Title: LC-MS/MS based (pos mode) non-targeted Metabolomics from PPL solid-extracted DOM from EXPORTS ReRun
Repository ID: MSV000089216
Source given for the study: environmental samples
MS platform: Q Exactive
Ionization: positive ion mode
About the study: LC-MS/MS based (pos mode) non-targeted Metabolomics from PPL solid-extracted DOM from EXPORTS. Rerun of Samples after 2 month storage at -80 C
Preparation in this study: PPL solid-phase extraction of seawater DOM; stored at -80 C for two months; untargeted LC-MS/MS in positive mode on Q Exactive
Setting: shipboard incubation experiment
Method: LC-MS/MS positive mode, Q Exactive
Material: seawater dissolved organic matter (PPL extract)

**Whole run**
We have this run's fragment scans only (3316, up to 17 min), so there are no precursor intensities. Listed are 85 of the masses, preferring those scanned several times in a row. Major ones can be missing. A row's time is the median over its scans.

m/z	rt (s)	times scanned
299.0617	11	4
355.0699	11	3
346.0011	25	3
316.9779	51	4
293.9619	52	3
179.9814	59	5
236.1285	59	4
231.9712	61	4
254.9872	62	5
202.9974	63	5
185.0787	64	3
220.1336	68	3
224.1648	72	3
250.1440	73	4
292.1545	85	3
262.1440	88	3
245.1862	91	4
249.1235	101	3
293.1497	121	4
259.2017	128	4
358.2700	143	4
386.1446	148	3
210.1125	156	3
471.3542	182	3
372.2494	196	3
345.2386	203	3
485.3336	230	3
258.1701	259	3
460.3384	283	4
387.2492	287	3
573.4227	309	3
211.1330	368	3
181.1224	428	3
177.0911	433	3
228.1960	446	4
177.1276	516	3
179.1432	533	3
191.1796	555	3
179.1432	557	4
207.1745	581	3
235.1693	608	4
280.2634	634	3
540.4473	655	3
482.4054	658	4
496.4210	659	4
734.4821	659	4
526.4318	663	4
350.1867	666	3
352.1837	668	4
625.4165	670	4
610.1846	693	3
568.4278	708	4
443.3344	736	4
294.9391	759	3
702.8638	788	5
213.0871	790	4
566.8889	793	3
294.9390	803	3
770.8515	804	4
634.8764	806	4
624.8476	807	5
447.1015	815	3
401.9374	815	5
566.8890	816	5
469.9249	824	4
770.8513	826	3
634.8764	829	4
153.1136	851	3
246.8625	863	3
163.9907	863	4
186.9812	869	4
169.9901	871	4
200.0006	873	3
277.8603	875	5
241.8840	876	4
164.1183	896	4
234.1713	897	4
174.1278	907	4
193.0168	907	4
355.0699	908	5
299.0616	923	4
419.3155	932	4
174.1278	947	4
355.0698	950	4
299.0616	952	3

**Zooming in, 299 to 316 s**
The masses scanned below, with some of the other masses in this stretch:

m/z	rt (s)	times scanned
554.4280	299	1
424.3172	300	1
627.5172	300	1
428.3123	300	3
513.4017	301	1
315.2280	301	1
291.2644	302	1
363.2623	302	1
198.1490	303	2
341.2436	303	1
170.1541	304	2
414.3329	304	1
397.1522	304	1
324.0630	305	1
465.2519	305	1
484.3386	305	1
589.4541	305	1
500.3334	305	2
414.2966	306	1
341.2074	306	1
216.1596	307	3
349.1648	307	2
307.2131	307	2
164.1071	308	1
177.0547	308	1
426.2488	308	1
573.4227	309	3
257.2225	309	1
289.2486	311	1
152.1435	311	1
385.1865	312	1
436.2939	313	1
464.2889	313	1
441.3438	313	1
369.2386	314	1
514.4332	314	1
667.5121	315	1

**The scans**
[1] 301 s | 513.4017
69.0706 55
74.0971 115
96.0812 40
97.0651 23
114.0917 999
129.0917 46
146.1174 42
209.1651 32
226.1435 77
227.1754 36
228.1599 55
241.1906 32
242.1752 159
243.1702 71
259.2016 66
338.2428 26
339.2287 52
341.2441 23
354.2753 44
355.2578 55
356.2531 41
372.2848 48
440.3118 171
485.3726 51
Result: Low-mass fragments fit 114.0917 C6H12NO+, 74.0971 C4H12N+. Tentative formulas, best first: C27H53N4O5+, score 0.11. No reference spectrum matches.

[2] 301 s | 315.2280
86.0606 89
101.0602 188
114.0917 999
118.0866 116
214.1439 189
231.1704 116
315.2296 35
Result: Ion C16H31N2O4+, likely [M+H]+ of C16H30N2O4; structure open. Class: Fatty Acyls.
Peaks:
  86.0606 C4H8NO+
  101.0602 C5H9O2+
  114.0917 C6H12NO+
  118.0866 C5H12NO2+
  214.1439 C11H20NO3+
  231.1704 C11H23N2O3+
  315.2296 C16H31N2O4+ precursor

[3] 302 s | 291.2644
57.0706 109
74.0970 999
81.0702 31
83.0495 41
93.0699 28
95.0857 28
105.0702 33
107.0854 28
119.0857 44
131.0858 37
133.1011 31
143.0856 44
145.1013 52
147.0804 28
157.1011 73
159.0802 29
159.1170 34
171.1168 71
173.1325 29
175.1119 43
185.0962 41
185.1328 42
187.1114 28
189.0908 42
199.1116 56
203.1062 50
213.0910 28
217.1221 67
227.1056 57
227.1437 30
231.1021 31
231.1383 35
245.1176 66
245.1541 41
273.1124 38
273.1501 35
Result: Low-mass fragments fit 74.0970 C4H12N+. Tentative formulas, best first: C15H35N2O3+, score 0.11. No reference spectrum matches.

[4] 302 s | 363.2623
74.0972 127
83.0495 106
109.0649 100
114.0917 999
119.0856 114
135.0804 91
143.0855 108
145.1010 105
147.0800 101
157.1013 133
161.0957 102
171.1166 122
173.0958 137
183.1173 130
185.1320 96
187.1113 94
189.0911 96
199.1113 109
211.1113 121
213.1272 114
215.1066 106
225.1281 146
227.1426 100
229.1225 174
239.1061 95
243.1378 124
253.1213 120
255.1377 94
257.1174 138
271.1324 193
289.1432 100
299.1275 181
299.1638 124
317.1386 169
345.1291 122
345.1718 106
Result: Low-mass fragments fit 157.1013 C12H13+, 143.0855 C11H11+, 135.0804 C9H11O+, 119.0856 C9H11+, 114.0917 C6H12NO+, 109.0649 C7H9O+, 83.0495 C5H7O+, 74.0972 C4H12N+. Formula: undetermined. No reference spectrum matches.

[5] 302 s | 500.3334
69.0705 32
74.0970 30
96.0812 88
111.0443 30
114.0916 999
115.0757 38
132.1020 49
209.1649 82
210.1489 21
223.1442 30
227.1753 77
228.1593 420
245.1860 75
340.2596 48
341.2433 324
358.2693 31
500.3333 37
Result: Ion C25H46N3O7+, likely [M+H]+ of C25H45N3O7; structure open. Class: Fatty Acyls.
Chance of each structure for C25H45N3O7 [M+H]+:
  COC(=O)CCCCC(=O)NCCCCCC(=O)NCCCCCC(=O)NCCCCCC(=O)O (in silico) (13%)
  something else (87%)
Peaks:
  96.0812 C6H10N+
  114.0916 C6H12NO+
  132.1020 C6H14NO2+
  209.1649 C12H21N2O+
  227.1753 C12H23N2O2+
  228.1593 C12H22NO3+
  245.1860 C12H25N2O3+
  340.2596 C18H34N3O3+
  500.3333 C25H46N3O7+ precursor

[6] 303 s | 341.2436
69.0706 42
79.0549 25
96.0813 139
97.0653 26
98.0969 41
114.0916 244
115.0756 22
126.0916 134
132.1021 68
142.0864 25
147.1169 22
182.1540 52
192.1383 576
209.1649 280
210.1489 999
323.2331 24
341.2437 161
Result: Ion C18H33N2O4+, likely [M+H]+ of C18H32N2O4; structure open.
Peaks:
  69.0706 C5H9+
  96.0813 C6H10N+
  98.0969 C6H12N+
  114.0916 C6H12NO+
  126.0916 C7H12NO+
  132.1021 C6H14NO2+
  182.1540 C11H20NO+
  192.1383 C12H18NO+
  209.1649 C12H21N2O+
  210.1489 C12H20NO2+
  341.2437 C18H33N2O4+ precursor

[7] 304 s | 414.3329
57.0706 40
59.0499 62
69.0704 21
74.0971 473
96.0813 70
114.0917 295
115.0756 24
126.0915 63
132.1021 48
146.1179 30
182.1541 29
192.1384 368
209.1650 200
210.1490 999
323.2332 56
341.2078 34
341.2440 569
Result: Tentative formulas, best first: C22H44N3O4+, score 0.60. The first would be C22H43N3O4 as [M+H]+. If C22H44N3O4+: peaks explained: 341.2440 C18H33N2O4+, 210.1490 C12H20NO2+, 209.1650 C12H21N2O+, 192.1384 C12H18NO+, 132.1021 C6H14NO2+, 126.0915 C7H12NO+, 114.0917 C6H12NO+, 96.0813 C6H10N+, 74.0971 C4H12N+, 59.0499 C3H7O+, 57.0706 C4H9+. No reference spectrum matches.

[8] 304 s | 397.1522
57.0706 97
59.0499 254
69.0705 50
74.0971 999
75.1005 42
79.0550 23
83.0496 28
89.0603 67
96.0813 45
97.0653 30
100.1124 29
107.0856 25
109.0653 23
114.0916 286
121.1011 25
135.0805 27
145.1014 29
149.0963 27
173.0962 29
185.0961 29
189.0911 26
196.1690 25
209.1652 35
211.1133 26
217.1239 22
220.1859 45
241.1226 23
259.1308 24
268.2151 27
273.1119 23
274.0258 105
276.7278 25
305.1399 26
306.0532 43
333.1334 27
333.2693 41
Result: Low-mass fragments fit 114.0916 C6H12NO+, 89.0603 C4H9O2+, 74.0971 C4H12N+, 69.0705 C5H9+. Formula: undetermined. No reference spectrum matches.

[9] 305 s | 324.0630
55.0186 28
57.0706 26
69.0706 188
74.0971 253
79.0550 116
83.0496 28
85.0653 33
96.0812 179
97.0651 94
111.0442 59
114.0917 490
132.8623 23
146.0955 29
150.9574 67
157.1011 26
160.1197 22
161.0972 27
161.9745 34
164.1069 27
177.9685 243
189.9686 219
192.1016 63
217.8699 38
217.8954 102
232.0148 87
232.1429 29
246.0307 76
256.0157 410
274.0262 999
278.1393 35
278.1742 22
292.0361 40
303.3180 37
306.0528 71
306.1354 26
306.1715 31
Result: Low-mass fragments fit 114.0917 C6H12NO+, 111.0442 C6H7O2+, 97.0651 C6H9O+, 96.0812 C6H10N+, 74.0971 C4H12N+, 69.0706 C5H9+. Formula: undetermined. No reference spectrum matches.

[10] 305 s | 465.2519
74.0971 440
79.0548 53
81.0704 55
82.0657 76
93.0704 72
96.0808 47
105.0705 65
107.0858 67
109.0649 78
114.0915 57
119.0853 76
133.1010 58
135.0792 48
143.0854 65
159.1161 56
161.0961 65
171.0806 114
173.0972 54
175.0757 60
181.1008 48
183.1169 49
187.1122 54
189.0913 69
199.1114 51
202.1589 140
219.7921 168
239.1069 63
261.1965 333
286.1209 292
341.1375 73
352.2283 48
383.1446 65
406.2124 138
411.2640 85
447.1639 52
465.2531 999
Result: Low-mass fragments fit 171.0806 C12H11O+, 161.0961 C11H13O+, 114.0915 C6H12NO+, 109.0649 C7H9O+, 107.0858 C8H11+, 105.0705 C8H9+, 96.0808 C6H10N+, 93.0704 C7H9+, 82.0657 C5H8N+, 81.0704 C6H9+, 79.0548 C6H7+, 74.0971 C4H12N+. Formula: undetermined. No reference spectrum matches.

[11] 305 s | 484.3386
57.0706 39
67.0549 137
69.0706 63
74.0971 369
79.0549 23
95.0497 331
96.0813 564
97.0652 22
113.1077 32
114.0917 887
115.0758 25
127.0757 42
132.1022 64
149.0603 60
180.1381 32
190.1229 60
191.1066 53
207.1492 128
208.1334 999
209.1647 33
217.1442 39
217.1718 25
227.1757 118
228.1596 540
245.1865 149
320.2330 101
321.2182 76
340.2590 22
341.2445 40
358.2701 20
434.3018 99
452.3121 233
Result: Ion C25H46N3O6+, likely [M+H]+ of C25H45N3O6; structure open.
Peaks:
  67.0549 C5H7+
  69.0706 C5H9+
  74.0971 C4H12N+
  95.0497 C6H7O+
  96.0813 C6H10N+
  114.0917 C6H12NO+
  127.0757 C7H11O2+
  132.1022 C6H14NO2+
  149.0603 C9H9O2+
  190.1229 C12H16NO+
  191.1066 C12H15O2+
  207.1492 C12H19N2O+
  208.1334 C12H18NO2+
  227.1757 C12H23N2O2+
  228.1596 C12H22NO3+
  245.1865 C12H25N2O3+
  321.2182 C18H29N2O3+
  434.3018 C24H40N3O4+
  452.3121 C24H42N3O5+

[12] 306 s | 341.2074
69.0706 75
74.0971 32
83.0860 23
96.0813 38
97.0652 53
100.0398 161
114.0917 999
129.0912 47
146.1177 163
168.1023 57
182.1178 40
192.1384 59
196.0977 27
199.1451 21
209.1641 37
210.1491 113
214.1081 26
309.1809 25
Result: Composition C17H29N2O5+; not identified further.
Peaks:
  69.0706 C5H9+
  97.0652 C6H9O+
  100.0398 C4H6NO2+
  114.0917 C6H12NO+
  129.0912 C7H13O2+
  146.1177 C7H16NO2+
  168.1023 C9H14NO2+
  192.1384 C12H18NO+
  210.1491 C12H20NO2+

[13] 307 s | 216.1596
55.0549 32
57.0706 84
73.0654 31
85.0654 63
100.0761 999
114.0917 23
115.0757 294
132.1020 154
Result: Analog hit: Val-C5:0 | CCCCC(=O)NC(C(=O)O)C(C)C | [M+H]+ | delta +14.0157 | +CH2. So [M+H]+ of C11H21NO3. Most simply one more CH2 (methylated form or homolog), position undetermined.
Peaks:
  57.0706 C4H9+
  73.0654 C4H9O+
  85.0654 C5H9O+
  100.0761 C5H10NO+
  114.0917 C6H12NO+
  115.0757 C6H11O2+
  132.1020 C6H14NO2+

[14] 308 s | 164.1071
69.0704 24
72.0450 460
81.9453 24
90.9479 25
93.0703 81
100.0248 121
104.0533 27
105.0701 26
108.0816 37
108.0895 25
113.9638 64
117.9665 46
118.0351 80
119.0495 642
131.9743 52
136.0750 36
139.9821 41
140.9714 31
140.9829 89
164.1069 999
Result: Precursor loses C2H7N to 119.0495. Tentative formulas, best first: C10H14NO+, score 0.77. The first would be C10H13NO as [M+H]+. If C10H14NO+: peaks explained: 119.0495 C8H7O+, 108.0816 C7H10N+, 93.0703 C7H9+, 72.0450 C3H6NO+. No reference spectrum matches.

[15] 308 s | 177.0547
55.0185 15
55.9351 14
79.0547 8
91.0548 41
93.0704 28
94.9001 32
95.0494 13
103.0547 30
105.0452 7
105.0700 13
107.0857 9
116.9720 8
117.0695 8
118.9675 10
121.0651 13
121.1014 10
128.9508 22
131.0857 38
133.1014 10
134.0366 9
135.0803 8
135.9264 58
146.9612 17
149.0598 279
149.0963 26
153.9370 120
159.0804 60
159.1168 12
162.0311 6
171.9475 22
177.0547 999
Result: Ion C10H9O3+, likely [M+H]+ of C10H8O3; structure open.
Peaks:
  55.0185 C3H3O+
  91.0548 C7H7+
  93.0704 C7H9+
  95.0494 C6H7O+
  103.0547 C8H7+
  105.0700 C8H9+
  121.0651 C8H9O+
  149.0598 C9H9O2+
  177.0547 C10H9O3+ precursor

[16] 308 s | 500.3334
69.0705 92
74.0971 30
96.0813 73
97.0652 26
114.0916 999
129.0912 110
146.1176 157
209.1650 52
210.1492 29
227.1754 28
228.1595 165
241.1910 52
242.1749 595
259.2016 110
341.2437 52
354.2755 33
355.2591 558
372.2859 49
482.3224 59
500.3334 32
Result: Ion C25H46N3O7+, likely [M+H]+ of C25H45N3O7; structure open. Class: Fatty Acyls.
Peaks:
  69.0705 C5H9+
  96.0813 C6H10N+
  114.0916 C6H12NO+
  129.0912 C7H13O2+
  146.1176 C7H16NO2+
  209.1650 C12H21N2O+
  228.1595 C12H22NO3+
  241.1910 C13H25N2O2+
  242.1749 C13H24NO3+
  259.2016 C13H27N2O3+
  341.2437 C18H33N2O4+
  372.2859 C19H38N3O4+
  500.3334 C25H46N3O7+ precursor

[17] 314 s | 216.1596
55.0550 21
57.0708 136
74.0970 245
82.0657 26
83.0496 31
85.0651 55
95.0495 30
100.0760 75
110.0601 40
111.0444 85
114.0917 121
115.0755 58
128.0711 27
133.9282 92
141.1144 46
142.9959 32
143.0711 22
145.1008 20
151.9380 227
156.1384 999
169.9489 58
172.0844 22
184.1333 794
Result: Composition C11H22NO3+; not identified further. Class: Fatty Acyls.
Peaks:
  57.0708 C4H9+
  74.0970 C4H12N+
  85.0651 C5H9O+
  100.0760 C5H10NO+
  110.0601 C6H8NO+
  111.0444 C6H7O2+
  114.0917 C6H12NO+
  115.0755 C6H11O2+
  156.1384 C9H18NO+
  184.1333 C10H18NO2+

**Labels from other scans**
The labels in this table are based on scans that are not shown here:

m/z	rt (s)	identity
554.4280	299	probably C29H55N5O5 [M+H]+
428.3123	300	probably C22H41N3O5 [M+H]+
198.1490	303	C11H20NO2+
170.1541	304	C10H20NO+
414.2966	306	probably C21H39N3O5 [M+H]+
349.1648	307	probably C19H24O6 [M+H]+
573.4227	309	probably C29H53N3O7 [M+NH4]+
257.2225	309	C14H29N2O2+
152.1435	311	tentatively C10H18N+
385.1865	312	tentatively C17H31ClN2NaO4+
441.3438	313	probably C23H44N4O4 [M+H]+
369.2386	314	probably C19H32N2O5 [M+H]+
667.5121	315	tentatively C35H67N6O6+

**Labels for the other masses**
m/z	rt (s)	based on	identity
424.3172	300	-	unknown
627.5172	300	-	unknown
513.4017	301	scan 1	unknown
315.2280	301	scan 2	probably C16H30N2O4 [M+H]+
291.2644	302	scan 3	unknown
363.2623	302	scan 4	unknown
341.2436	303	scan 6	probably C18H32N2O4 [M+H]+
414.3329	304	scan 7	unknown
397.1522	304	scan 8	unknown
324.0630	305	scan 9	unknown
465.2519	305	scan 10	unknown
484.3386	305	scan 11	probably C25H45N3O6 [M+H]+
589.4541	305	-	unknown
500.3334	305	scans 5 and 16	probably C25H45N3O7 [M+H]+
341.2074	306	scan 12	C17H29N2O5+
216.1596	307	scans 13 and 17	probably C11H21NO3 [M+H]+
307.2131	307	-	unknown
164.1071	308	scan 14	unknown
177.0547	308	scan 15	probably C10H8O3 [M+H]+
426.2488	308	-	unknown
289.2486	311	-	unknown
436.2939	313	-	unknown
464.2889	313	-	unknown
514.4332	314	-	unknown